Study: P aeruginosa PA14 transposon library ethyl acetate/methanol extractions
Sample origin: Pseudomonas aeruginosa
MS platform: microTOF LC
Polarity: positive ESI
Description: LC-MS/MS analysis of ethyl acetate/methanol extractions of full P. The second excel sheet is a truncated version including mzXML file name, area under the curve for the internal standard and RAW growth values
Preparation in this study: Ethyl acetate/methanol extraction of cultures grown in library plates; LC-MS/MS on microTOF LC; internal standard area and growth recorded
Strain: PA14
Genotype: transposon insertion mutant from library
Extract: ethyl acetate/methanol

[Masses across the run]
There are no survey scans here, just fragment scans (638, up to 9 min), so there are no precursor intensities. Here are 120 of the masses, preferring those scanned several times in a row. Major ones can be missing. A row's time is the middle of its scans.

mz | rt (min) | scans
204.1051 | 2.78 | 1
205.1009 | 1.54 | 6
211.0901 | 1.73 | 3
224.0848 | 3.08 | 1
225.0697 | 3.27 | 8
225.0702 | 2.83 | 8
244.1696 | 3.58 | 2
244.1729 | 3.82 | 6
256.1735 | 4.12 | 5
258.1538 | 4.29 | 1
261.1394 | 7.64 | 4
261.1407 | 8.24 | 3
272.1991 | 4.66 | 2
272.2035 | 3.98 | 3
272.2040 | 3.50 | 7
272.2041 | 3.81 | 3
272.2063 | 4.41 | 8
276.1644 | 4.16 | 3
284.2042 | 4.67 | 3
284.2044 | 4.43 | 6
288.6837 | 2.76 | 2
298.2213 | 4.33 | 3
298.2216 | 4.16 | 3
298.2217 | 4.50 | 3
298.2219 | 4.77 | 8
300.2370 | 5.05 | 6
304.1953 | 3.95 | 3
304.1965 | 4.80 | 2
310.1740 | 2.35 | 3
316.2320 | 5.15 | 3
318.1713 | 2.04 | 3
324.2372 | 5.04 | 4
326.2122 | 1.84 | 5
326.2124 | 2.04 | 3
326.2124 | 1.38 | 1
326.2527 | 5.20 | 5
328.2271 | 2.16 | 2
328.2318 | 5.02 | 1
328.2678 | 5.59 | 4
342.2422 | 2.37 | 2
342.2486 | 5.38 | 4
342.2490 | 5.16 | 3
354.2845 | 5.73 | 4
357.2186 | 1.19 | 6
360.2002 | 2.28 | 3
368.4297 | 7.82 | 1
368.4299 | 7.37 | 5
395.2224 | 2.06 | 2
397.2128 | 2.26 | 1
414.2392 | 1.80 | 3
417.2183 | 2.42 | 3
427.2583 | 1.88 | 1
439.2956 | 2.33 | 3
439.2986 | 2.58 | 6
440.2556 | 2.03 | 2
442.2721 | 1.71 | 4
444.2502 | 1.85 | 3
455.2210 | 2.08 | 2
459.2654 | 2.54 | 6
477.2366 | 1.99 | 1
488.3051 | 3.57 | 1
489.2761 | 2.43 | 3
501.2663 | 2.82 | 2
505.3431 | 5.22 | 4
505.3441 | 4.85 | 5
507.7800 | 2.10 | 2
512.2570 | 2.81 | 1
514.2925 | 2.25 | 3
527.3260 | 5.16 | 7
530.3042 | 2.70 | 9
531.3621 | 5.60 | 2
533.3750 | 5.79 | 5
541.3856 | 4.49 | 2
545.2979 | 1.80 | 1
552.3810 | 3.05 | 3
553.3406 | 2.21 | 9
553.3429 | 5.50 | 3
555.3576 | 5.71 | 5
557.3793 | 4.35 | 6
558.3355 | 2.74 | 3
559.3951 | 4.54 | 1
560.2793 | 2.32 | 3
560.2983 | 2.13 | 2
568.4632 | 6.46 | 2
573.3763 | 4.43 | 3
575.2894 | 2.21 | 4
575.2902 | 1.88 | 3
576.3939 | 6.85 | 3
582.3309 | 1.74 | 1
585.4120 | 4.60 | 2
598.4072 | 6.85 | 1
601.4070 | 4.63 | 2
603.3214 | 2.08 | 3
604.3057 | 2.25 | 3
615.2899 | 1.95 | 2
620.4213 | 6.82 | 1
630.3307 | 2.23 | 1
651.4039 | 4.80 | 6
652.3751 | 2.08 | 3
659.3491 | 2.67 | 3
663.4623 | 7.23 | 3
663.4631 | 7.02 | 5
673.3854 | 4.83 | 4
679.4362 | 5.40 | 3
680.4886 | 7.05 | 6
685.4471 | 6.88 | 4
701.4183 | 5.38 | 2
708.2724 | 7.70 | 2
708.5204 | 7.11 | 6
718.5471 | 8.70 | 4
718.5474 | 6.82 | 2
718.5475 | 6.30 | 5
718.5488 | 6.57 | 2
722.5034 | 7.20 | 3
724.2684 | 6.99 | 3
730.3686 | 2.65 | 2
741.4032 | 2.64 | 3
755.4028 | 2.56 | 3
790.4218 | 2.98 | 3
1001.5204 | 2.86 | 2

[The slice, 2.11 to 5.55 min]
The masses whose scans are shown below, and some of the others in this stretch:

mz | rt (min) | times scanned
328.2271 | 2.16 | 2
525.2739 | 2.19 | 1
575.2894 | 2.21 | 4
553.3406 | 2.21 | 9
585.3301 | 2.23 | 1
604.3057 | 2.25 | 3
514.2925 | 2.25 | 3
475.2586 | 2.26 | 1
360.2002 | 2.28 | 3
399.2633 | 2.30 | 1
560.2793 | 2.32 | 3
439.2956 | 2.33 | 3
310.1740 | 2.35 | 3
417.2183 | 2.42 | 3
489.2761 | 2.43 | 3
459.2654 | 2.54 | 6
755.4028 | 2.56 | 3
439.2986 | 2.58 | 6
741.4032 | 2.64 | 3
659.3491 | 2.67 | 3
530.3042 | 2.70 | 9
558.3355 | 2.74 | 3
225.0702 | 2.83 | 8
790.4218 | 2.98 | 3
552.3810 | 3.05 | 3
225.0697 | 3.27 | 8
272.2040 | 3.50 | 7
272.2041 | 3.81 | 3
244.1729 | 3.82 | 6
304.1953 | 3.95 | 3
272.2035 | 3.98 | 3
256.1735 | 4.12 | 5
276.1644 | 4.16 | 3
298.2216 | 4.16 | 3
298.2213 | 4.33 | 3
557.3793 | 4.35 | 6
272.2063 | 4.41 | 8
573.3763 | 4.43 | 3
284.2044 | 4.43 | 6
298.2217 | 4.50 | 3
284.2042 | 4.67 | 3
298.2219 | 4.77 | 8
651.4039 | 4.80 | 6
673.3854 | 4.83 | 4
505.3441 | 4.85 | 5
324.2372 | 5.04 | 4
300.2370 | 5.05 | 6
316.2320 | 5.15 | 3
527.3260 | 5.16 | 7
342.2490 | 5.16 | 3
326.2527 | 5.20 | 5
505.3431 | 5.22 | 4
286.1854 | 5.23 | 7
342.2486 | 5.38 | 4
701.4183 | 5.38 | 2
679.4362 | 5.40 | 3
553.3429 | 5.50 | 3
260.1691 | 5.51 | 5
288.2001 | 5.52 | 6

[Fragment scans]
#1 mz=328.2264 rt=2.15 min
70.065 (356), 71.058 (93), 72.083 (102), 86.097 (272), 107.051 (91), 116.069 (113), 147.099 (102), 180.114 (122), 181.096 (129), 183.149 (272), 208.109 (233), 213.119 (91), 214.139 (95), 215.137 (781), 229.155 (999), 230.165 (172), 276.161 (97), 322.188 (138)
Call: Ion formula probably C16H30N3O4+. This scan alone may not settle the call. Estimated probability 0.87.
Chance of each structure for C16H29N3O4 [M+H]+: Ile-Pro-Val, CCC(C)C(N)C(=O)N1CCCC1C(=O)NC(C(=O)O)C(C)C: 0.18 | CCC(C)C(NC(=O)C1CCCN1C(=O)C(N)C(C)C)C(=O)O: 0.08 | Diprotin B, CC(C)CC(NC(=O)C1CCCN1C(=O)C(N)C(C)C)C(=O)O: 0.04 | not listed: 0.70
Peak formulas, by exact mass: 70.065 C4H8N+ | 72.083 C4H10N+ | 86.097 C5H12N+ | 180.114 C9H14N3O+ (loss of C7H16O3) | 181.096 C9H13N2O2+ (loss of C7H17NO2) | 183.149 C10H19N2O+ (loss of C6H11NO3) | 215.137 C10H19N2O3+ (loss of C6H11NO) | 229.155 C11H21N2O3+ (loss of C5H9NO) | 230.165 C14H20N3+

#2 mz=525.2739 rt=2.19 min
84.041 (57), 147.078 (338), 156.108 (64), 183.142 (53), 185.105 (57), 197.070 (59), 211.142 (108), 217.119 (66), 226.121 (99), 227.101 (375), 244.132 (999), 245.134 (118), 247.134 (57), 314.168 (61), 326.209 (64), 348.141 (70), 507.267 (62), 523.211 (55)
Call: Ion formula probably C23H37N6O8+. This scan alone may not settle the call. Estimated probability 0.52.
Peak formulas, by exact mass: 147.078 C5H11N2O3+ | 244.132 C15H18NO2+ | 247.134 C15H19O3+

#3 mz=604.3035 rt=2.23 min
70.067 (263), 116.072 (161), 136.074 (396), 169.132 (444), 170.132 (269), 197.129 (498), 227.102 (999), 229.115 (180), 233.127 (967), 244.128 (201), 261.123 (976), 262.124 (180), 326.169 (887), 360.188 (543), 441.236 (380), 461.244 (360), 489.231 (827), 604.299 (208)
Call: Likely beta-casochemotide-1, CC(C)C(NC(=O)C1CCCN1C(=O)C(N)Cc1ccc(O)cc1)C(=O)NC(CCC(=O)O)C(=O)N1CCCC1C(=O)O or a close isomer (C29H41N5O9, [M+H]+). Estimated probability 0.72. Likely class: Polypeptides.
Peak formulas, by exact mass: 70.067 C4H8N+ | 116.072 C5H10NO2+ | 197.129 C10H17N2O2+ | 227.102 C10H15N2O4+ | 229.115 C5H17N4O6+ | 244.128 C10H18N3O4+ | 261.123 C14H17N2O3+ | 489.231 C24H33N4O7+ (loss of C5H9NO2) | 604.299 C29H42N5O9+ (precursor)

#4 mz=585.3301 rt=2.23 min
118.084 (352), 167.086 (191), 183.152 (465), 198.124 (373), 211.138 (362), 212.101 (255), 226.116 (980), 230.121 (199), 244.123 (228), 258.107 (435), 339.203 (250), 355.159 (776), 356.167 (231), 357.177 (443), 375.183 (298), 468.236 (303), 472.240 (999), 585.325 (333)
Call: Likely formula C26H44N6O9 ([M+H]+, ion C26H45N6O9+). This scan alone may not settle the call. Estimated probability 0.87.
Chance of each structure for C26H44N6O9 [M+H]+: CCC(C)C(N)C(=O)N1CCCC1C(=O)NC(CCC(N)=O)C(=O)NC(CCC(=O)O)C(=O)NC(C(=O)O)C(C)C (in silico): 0.06 | CC(C)CC(N)C(=O)N1CCCC1C(=O)NC(CCC(N)=O)C(=O)NC(CCC(=O)O)C(=O)NC(C(=O)O)C(C)C (in silico): 0.04 | not listed: 0.90
Peak formulas, by exact mass: 167.086 C13H11+ | 198.124 C9H16N3O2+ | 211.138 C6H19N4O4+ | 244.123 C5H18N5O6+ | 357.177 C15H25N4O6+ | 468.236 C22H34N3O8+ (loss of C4H11N3O) | 585.325 C26H45N6O9+ (precursor)

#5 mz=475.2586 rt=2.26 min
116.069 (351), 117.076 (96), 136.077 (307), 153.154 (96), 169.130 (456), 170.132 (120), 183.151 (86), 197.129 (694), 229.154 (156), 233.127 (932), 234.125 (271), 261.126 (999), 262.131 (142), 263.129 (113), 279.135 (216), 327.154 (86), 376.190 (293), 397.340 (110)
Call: Likely formula C24H34N4O6 ([M+H]+, ion C24H35N4O6+). Estimated probability 0.90. Likely class: Polypeptides.
Chance of each structure for C24H34N4O6 [M+H]+: CC(C)C(N)C(=O)N1CCCC1C(=O)NC(Cc1ccc(O)cc1)C(=O)N1CCCC1C(=O)O (in silico): 0.19 | not listed: 0.81
Peak formulas, by exact mass: 136.077 C8H10NO+ | 183.151 C10H19N2O+ | 197.129 C10H17N2O2+ | 229.154 C11H21N2O3+ | 233.127 C13H17N2O2+ | 327.154 C15H23N2O6+ (loss of C9H12N2)

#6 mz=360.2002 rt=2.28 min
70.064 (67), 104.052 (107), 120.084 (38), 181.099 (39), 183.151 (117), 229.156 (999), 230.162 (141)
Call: Ion formula probably C16H30N3O4S+. This scan alone may not settle the call. Estimated probability 0.59.
Chance of each structure for C16H29N3O4S [M+H]+: Met-Pro-Ile, CCC(C)C(NC(=O)C1CCCN1C(=O)C(N)CCSC)C(=O)O: 0.17 | CSCCC(N)C(=O)N1CCC(C(=O)NC(C(=O)O)C(C)C)CC1: 0.08 | Met-Pro-Leu, CSCCC(N)C(=O)N1CCCC1C(=O)NC(CC(C)C)C(=O)O: 0.06 | Ile-Pro-Met, CCC(C)C(N)C(=O)N1CCCC1C(=O)NC(CCSC)C(=O)O: 0.03 | not listed: 0.66
Peak formulas, by exact mass: 70.064 C4H8N+ | 104.052 C4H10NS+ | 183.151 C10H19N2O+ (loss of C6H11NO3S) | 229.156 C11H21N2O3+ (loss of C5H9NOS)

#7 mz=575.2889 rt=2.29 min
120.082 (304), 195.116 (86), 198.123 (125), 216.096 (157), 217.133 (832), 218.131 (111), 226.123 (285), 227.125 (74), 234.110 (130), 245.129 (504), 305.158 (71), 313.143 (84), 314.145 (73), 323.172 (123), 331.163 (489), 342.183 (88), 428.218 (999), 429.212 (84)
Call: Tentatively NC(=O)CCC(NC(=O)C1CCCN1C(=O)C1CCCN1C(=O)C(N)Cc1ccccc1)C(=O)NC(CO)C(=O)O or a related isomer (C27H38N6O8, [M+H]+). Estimated probability 0.63. Likely class: Polypeptides. This scan alone may not settle the call.
Peak formulas, by exact mass: 120.082 C8H10N+ | 195.116 C15H15+ | 198.123 C9H16N3O2+ | 217.133 C13H17N2O+ | 226.123 C15H16NO+ | 245.129 C14H17N2O2+ | 314.145 C12H20N5O5+

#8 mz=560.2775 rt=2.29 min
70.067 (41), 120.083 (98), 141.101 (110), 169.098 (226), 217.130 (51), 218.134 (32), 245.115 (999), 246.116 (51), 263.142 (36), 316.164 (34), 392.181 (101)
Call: Likely CC(N)C(=O)N1CCCC1C(=O)NC(Cc1ccccc1)C(=O)N1CCCC1C(=O)NC(CCC(=O)O)C(=O)O or a close isomer (C27H37N5O8, [M+H]+). Estimated probability 0.76. Likely class: Polypeptides.
Peak formulas, by exact mass: 70.067 C4H8N+ | 120.083 C8H10N+ | 141.101 C7H13N2O+ | 169.098 C8H13N2O2+ | 217.130 C8H17N4O3+

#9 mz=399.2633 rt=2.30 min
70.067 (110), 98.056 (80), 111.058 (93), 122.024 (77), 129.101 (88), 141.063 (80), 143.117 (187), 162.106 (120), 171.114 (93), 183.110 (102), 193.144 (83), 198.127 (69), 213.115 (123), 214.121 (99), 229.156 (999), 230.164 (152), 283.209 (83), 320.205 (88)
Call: Likely formula C19H34N4O5 ([M+H]+, ion C19H35N4O5+). This scan alone may not settle the call. Estimated probability 0.70.
Chance of each structure for C19H34N4O5 [M+H]+: CCC(C)C(NC(=O)C1CCCN1C(=O)C(NC(=O)C(C)N)C(C)C)C(=O)O: 0.15 | not listed: 0.85
Peak formulas, by exact mass: 70.067 C4H8N+ | 122.024 C6H4NO2+ | 129.101 C6H13N2O+ | 143.117 C7H15N2O+ | 171.114 C8H15N2O2+ | 183.110 C4H15N4O4+ | 198.127 C14H16N+

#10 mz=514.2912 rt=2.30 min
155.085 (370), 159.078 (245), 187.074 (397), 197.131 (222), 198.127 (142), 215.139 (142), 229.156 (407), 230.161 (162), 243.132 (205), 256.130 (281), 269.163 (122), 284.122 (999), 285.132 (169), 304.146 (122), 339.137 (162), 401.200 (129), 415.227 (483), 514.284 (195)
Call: Likely formula C23H39N5O8 ([M+H]+, ion C23H40N5O8+). This scan alone may not settle the call. Estimated probability 0.78.
Peak formulas, by exact mass: 155.085 C12H11+ | 187.074 C12H11O2+ | 197.131 C15H17+ | 198.127 C14H16N+ | 215.139 C10H19N2O3+ | 256.130 C11H18N3O4+ | 304.146 C7H22N5O8+ | 401.200 C17H29N4O7+ (loss of C6H11NO) | 514.284 C23H40N5O8+ (precursor)

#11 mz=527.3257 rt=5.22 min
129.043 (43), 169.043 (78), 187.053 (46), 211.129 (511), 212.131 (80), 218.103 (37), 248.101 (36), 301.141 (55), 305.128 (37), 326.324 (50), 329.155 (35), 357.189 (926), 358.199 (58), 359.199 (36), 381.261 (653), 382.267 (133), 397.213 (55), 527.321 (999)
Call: Likely Rha-C10-C10, CCCCCCCC(CC(=O)O)OC(=O)CC(CCCCCCC)OC1OC(C)C(O)C(O)C1O or a close isomer (C26H48O9, [M+Na]+). Estimated probability 0.79. Likely class: Fatty Acyls.
Peak formulas, by exact mass: 211.129 C10H20NaO3+ | 381.261 C20H38NaO5+ (loss of C6H10O4) | 527.321 C26H48NaO9+ (precursor)

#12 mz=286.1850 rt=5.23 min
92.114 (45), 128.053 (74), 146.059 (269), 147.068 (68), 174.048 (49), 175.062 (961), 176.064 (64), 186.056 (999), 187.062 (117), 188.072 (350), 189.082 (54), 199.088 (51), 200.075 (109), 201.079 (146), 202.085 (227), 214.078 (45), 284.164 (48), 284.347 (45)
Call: Reads as calcium adduct ion (CaC15H29NNa+). Estimated probability 0.79.

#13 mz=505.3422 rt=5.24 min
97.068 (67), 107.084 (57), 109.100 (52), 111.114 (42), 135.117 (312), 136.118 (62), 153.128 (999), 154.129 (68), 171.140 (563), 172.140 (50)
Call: Comes out with scan 11, and the two masses fit one molecule, C26H48O9, as [M+Na]+ there and [M+H]+ here. Likely Rha-C10-C10, CCCCCCCC(CC(=O)O)OC(=O)CC(CCCCCCC)OC1OC(C)C(O)C(O)C1O or a close isomer (C26H48O9, [M+H]+). Estimated probability 0.79. Likely class: Fatty Acyls.
Peak formulas, by exact mass: 107.084 C8H11+ | 109.100 C8H13+ | 135.117 C10H15+ | 153.128 C10H17O+ | 171.140 C10H19O2+

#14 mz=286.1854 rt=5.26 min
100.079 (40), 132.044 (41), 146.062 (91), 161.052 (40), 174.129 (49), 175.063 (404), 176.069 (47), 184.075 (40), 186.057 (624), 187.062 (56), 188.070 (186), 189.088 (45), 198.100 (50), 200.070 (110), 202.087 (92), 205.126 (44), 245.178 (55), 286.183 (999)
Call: Reads as calcium adduct ion (CaC15H29NNa+). Estimated probability 0.79.

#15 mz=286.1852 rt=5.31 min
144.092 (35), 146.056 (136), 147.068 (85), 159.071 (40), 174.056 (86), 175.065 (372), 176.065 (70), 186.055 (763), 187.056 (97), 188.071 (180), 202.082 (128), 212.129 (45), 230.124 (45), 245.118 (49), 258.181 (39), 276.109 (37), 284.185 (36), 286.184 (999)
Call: Reads as calcium adduct ion (CaC17H28N+). Estimated probability 0.81.

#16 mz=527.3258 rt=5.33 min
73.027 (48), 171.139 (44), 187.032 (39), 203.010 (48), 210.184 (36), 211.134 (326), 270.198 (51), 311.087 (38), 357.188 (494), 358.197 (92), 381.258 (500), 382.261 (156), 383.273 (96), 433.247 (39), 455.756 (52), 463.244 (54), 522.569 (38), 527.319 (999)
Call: Tentatively Rha-C10-C10, CCCCCCCC(CC(=O)O)OC(=O)CC(CCCCCCC)OC1OC(C)C(O)C(O)C1O or a related isomer (C26H48O9, [M+Na]+). This scan alone may not settle the call. Estimated probability 0.56.
Chance of each structure for C26H48O9 [M+Na]+: Rha-C10-C10, CCCCCCCC(CC(=O)O)OC(=O)CC(CCCCCCC)OC1OC(C)C(O)C(O)C1O: 0.40 | not listed: 0.60
Peak formulas, by exact mass: 73.027 C3H5O2+ | 171.139 C10H19O2+ | 211.134 C12H19O3+ | 381.258 C20H38NaO5+ (loss of C6H10O4) | 383.273 C20H40NaO5+ (loss of C6H8O4) | 433.247 C21H37O9+ (loss of C5H11Na) | 527.319 C26H48NaO9+ (precursor)

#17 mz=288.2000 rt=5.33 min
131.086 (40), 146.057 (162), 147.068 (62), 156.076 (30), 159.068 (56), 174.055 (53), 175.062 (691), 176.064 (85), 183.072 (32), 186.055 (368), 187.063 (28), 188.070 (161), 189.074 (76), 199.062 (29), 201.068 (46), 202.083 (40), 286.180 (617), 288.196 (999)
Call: Reads as calcium adduct ion (CaC17H30N+). Estimated probability 0.56.

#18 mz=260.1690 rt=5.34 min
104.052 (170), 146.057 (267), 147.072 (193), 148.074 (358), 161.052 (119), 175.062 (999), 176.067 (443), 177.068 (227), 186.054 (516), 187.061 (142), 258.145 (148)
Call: Reads as calcium adduct ion (CaC15H26N+). This scan alone may not settle the call. Estimated probability 0.71.

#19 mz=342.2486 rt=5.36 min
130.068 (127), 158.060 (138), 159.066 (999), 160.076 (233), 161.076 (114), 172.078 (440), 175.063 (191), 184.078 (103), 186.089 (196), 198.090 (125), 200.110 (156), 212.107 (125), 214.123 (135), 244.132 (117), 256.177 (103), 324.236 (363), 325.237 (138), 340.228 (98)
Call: Ion formula probably C22H32NO2+. Estimated probability 0.80.
Peak formulas, by exact mass: 158.060 C10H8NO+ (loss of C12H24O) | 160.076 C10H10NO+ (loss of C12H22O) | 186.089 C12H12NO+ (loss of C10H20O) | 198.090 C13H12NO+ (loss of C9H20O) | 212.107 C14H14NO+ (loss of C8H18O) | 214.123 C14H16NO+ (loss of C8H16O) | 244.132 C15H18NO2+ (loss of C7H14) | 324.236 C22H30NO+ (loss of H2O)

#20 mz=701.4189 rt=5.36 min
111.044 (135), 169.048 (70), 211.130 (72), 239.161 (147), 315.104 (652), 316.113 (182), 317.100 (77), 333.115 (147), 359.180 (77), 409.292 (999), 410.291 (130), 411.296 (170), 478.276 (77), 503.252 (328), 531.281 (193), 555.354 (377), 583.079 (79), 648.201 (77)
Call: Tentatively CCCCCCCCCC(CC(=O)O)OC(=O)CC(CCCCCCC)OC1OC(C)C(O)C(O)C1OC1OC(C)C(O)C(O)C1O or a related isomer (C34H62O13, [M+Na]+). Estimated probability 0.52. Likely class: Fatty Acyls.
Chance of each structure for C34H62O13 [M+Na]+: CCCCCCCCCC(CC(=O)O)OC(=O)CC(CCCCCCC)OC1OC(C)C(O)C(O)C1OC1OC(C)C(O)C(O)C1O: 0.38 | not listed: 0.62
Peak formulas, by exact mass: 111.044 C6H7O2+

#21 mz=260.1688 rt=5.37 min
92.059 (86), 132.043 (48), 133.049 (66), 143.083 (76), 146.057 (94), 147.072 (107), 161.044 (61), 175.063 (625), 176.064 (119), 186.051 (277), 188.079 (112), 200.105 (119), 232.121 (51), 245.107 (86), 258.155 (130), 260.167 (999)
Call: Reads as calcium adduct ion (CaC15H26N+). This scan alone may not settle the call. Estimated probability 0.67.

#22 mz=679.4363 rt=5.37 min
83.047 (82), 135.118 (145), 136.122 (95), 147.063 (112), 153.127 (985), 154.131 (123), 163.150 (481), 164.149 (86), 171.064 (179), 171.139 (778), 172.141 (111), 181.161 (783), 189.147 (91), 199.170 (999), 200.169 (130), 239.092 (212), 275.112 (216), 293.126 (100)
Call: Comes out with scan 20, and together they fit one molecule, C34H62O13, as [M+Na]+ there and [M+H]+ here. Tentatively CCCCCCCCCC(CC(=O)O)OC(=O)CC(CCCCCCC)OC1OC(C)C(O)C(O)C1OC1OC(C)C(O)C(O)C1O or a related isomer (C34H62O13, [M+H]+). Estimated probability 0.52. Likely class: Fatty Acyls.
Chance of each structure for C34H62O13 [M+H]+: CCCCCCCCCC(CC(=O)O)OC(=O)CC(CCCCCCC)OC1OC(C)C(O)C(O)C1OC1OC(C)C(O)C(O)C1O: 0.16 | CCCCCCCCCC(CC(=O)OC(CCCCCCC)CC(=O)O)OC1OC(C)C(O)C(O)C1OC1OC(C)C(O)C(O)C1O: 0.14 | CCCCCCCCCC(CC(=O)O)OC(=O)CC(CCCCCCC)OC1OC(C)C(O)C(OC2OC(C)C(O)C(O)C2O)C1O: 0.04 | not listed: 0.66
Peak formulas, by exact mass: 135.118 C10H15+ | 153.127 C10H17O+ | 163.150 C12H19+ | 171.064 C8H11O4+ | 171.139 C10H19O2+ | 189.147 C10H21O3+ | 199.170 C12H23O2+ | 239.092 C12H15O5+ | 275.112 C12H19O7+ | 293.126 C12H21O8+

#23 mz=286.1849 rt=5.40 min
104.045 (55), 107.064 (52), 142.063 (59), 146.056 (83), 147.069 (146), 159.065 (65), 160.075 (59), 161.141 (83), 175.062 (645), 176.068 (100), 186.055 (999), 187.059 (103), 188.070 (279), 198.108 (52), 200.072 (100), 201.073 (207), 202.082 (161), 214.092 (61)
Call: Likely formula C18H23NO2 ([M+H]+, ion C18H24NO2+). Estimated probability 0.76.
Chance of each structure for C18H23NO2 [M+H]+: 1-hydroxy-2-(non-1-en-1-yl)quinolin-4-one, CCCCCCCC=Cc1cc(=O)c2ccccc2n1O: 0.15 | 1-hydroxy-2-[(E)-non-2-enyl]quinolin-4-one, CCCCCCC=CCc1cc(=O)c2ccccc2n1O: 0.05 | not listed: 0.80
Peak formulas, by exact mass: 142.063 C10H8N+ (loss of C8H16O2) | 160.075 C10H10NO+ (loss of C8H14O) | 186.055 C11H8NO2+ (loss of C7H16) | 188.070 C11H10NO2+ (loss of C7H14) | 200.072 C12H10NO2+ (loss of C6H14)

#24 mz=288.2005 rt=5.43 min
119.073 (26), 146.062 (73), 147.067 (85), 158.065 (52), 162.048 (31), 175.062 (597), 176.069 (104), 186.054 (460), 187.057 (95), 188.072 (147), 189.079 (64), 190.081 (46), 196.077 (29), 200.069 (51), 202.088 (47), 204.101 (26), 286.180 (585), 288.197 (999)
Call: Reads as calcium adduct ion (CaC17H30N+). Estimated probability 0.56.

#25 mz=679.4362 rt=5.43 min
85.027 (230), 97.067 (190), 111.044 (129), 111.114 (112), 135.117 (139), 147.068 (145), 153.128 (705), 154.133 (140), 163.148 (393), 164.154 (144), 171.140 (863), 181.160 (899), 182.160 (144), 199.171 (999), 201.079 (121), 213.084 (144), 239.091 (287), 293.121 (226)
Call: Appears at about the same time as scan 20, and the two masses fit one molecule, C34H62O13, as [M+Na]+ there and [M+H]+ here. Tentatively CCCCCCCCCC(CC(=O)O)OC(=O)CC(CCCCCCC)OC1OC(C)C(O)C(O)C1OC1OC(C)C(O)C(O)C1O or a related isomer (C34H62O13, [M+H]+). Estimated probability 0.52.
Chance of each structure for C34H62O13 [M+H]+: CCCCCCCCCC(CC(=O)O)OC(=O)CC(CCCCCCC)OC1OC(C)C(O)C(O)C1OC1OC(C)C(O)C(O)C1O: 0.16 | CCCCCCCCCC(CC(=O)OC(CCCCCCC)CC(=O)O)OC1OC(C)C(O)C(O)C1OC1OC(C)C(O)C(O)C1O: 0.14 | CCCCCCCCCC(CC(=O)O)OC(=O)CC(CCCCCCC)OC1OC(C)C(O)C(OC2OC(C)C(O)C(O)C2O)C1O: 0.04 | not listed: 0.66
Peak formulas, by exact mass: 85.027 C4H5O2+ | 97.067 C6H9O+ | 111.044 C6H7O2+ | 135.117 C10H15+ | 153.128 C10H17O+ | 163.148 C12H19+ | 171.140 C10H19O2+ | 181.160 C12H21O+ | 199.171 C12H23O2+ | 239.091 C12H15O5+ | 293.121 C12H21O8+

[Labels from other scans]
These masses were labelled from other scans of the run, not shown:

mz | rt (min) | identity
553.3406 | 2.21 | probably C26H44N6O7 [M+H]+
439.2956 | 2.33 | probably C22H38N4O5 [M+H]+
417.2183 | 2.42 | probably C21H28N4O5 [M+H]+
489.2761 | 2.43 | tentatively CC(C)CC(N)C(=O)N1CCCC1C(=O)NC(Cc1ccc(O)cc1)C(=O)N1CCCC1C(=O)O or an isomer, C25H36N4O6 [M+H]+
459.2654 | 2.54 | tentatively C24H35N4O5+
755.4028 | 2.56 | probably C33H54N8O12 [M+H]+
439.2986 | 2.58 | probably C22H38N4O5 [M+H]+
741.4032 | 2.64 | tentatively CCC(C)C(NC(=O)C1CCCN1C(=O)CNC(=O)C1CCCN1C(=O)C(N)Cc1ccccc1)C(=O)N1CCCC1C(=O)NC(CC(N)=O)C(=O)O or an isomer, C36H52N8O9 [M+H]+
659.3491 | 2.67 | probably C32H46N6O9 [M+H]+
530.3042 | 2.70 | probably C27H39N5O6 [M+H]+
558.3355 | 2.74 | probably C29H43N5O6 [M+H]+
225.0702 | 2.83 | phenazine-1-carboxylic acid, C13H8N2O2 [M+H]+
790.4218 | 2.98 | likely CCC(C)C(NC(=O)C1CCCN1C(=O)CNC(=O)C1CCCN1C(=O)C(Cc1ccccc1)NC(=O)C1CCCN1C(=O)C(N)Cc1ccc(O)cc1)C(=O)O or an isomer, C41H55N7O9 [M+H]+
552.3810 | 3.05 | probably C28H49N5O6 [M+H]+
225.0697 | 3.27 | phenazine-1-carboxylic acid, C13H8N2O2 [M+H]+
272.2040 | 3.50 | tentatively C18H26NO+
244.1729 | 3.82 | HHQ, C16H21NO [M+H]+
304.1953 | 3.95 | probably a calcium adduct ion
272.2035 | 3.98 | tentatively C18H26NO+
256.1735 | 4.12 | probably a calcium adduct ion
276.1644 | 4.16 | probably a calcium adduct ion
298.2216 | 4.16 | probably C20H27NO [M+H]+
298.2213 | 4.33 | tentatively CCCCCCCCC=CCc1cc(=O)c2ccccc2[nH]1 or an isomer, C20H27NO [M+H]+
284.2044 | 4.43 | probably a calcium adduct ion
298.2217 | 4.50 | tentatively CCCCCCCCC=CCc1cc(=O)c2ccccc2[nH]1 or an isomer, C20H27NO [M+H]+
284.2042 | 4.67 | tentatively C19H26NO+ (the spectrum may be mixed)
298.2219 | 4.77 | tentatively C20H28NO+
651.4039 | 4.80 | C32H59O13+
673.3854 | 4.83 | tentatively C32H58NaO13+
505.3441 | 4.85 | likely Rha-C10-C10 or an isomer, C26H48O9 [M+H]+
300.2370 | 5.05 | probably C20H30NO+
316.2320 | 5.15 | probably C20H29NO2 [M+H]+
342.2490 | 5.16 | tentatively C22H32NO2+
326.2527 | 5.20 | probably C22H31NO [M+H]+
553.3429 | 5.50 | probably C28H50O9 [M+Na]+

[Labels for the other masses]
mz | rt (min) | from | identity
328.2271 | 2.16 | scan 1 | tentatively C16H30N3O4+
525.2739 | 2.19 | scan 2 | tentatively C23H37N6O8+
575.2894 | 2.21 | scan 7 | tentatively NC(=O)CCC(NC(=O)C1CCCN1C(=O)C1CCCN1C(=O)C(N)Cc1ccccc1)C(=O)NC(CO)C(=O)O or an isomer, C27H38N6O8 [M+H]+
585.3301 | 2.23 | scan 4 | probably C26H44N6O9 [M+H]+
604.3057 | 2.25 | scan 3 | likely beta-casochemotide-1 or an isomer, C29H41N5O9 [M+H]+
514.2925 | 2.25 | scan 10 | probably C23H39N5O8 [M+H]+
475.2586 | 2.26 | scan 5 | probably C24H34N4O6 [M+H]+
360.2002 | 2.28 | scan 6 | tentatively C16H30N3O4S+
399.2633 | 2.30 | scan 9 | probably C19H34N4O5 [M+H]+
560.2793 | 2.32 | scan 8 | likely CC(N)C(=O)N1CCCC1C(=O)NC(Cc1ccccc1)C(=O)N1CCCC1C(=O)NC(CCC(=O)O)C(=O)O or an isomer, C27H37N5O8 [M+H]+
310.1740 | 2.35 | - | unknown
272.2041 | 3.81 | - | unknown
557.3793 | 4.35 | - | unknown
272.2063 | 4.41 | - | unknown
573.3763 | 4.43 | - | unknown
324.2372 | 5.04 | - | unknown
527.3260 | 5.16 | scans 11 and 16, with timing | probably [M+Na]+ of the molecule that gives 505.3431 (likely Rha-C10-C10 or an isomer)
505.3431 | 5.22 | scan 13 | likely Rha-C10-C10 or an isomer, C26H48O9 [M+H]+
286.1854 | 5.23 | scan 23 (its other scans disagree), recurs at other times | probably C18H23NO2 [M+H]+ (perhaps background, or a peak's tail)
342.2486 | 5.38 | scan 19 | tentatively C22H32NO2+
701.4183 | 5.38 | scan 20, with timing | probably [M+Na]+ of the molecule that gives 679.4362 (C34H62O13)
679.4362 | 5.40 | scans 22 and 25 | tentatively CCCCCCCCCC(CC(=O)O)OC(=O)CC(CCCCCCC)OC1OC(C)C(O)C(O)C1OC1OC(C)C(O)C(O)C1O or an isomer, C34H62O13 [M+H]+
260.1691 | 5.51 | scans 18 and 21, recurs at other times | probably a calcium adduct ion (perhaps background, or a peak's tail)
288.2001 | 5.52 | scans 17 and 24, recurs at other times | probably a calcium adduct ion (perhaps background, or a peak's tail)

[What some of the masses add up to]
- At 5.22 min, 2 masses probably come from one molecule, likely Rha-C10-C10 or an isomer (C26H48O9): 505.3431 [M+H]+ and 527.3260 [M+Na]+.
- At 5.40 min, 2 masses probably come from one molecule, tentatively CCCCCCCCCC(CC(=O)O)OC(=O)CC(CCCCCCC)OC1OC(C)C(O)C(O)C1OC1OC(C)C(O)C(O)C1O or an isomer (C34H62O13): 679.4362 [M+H]+ and 701.4183 [M+Na]+.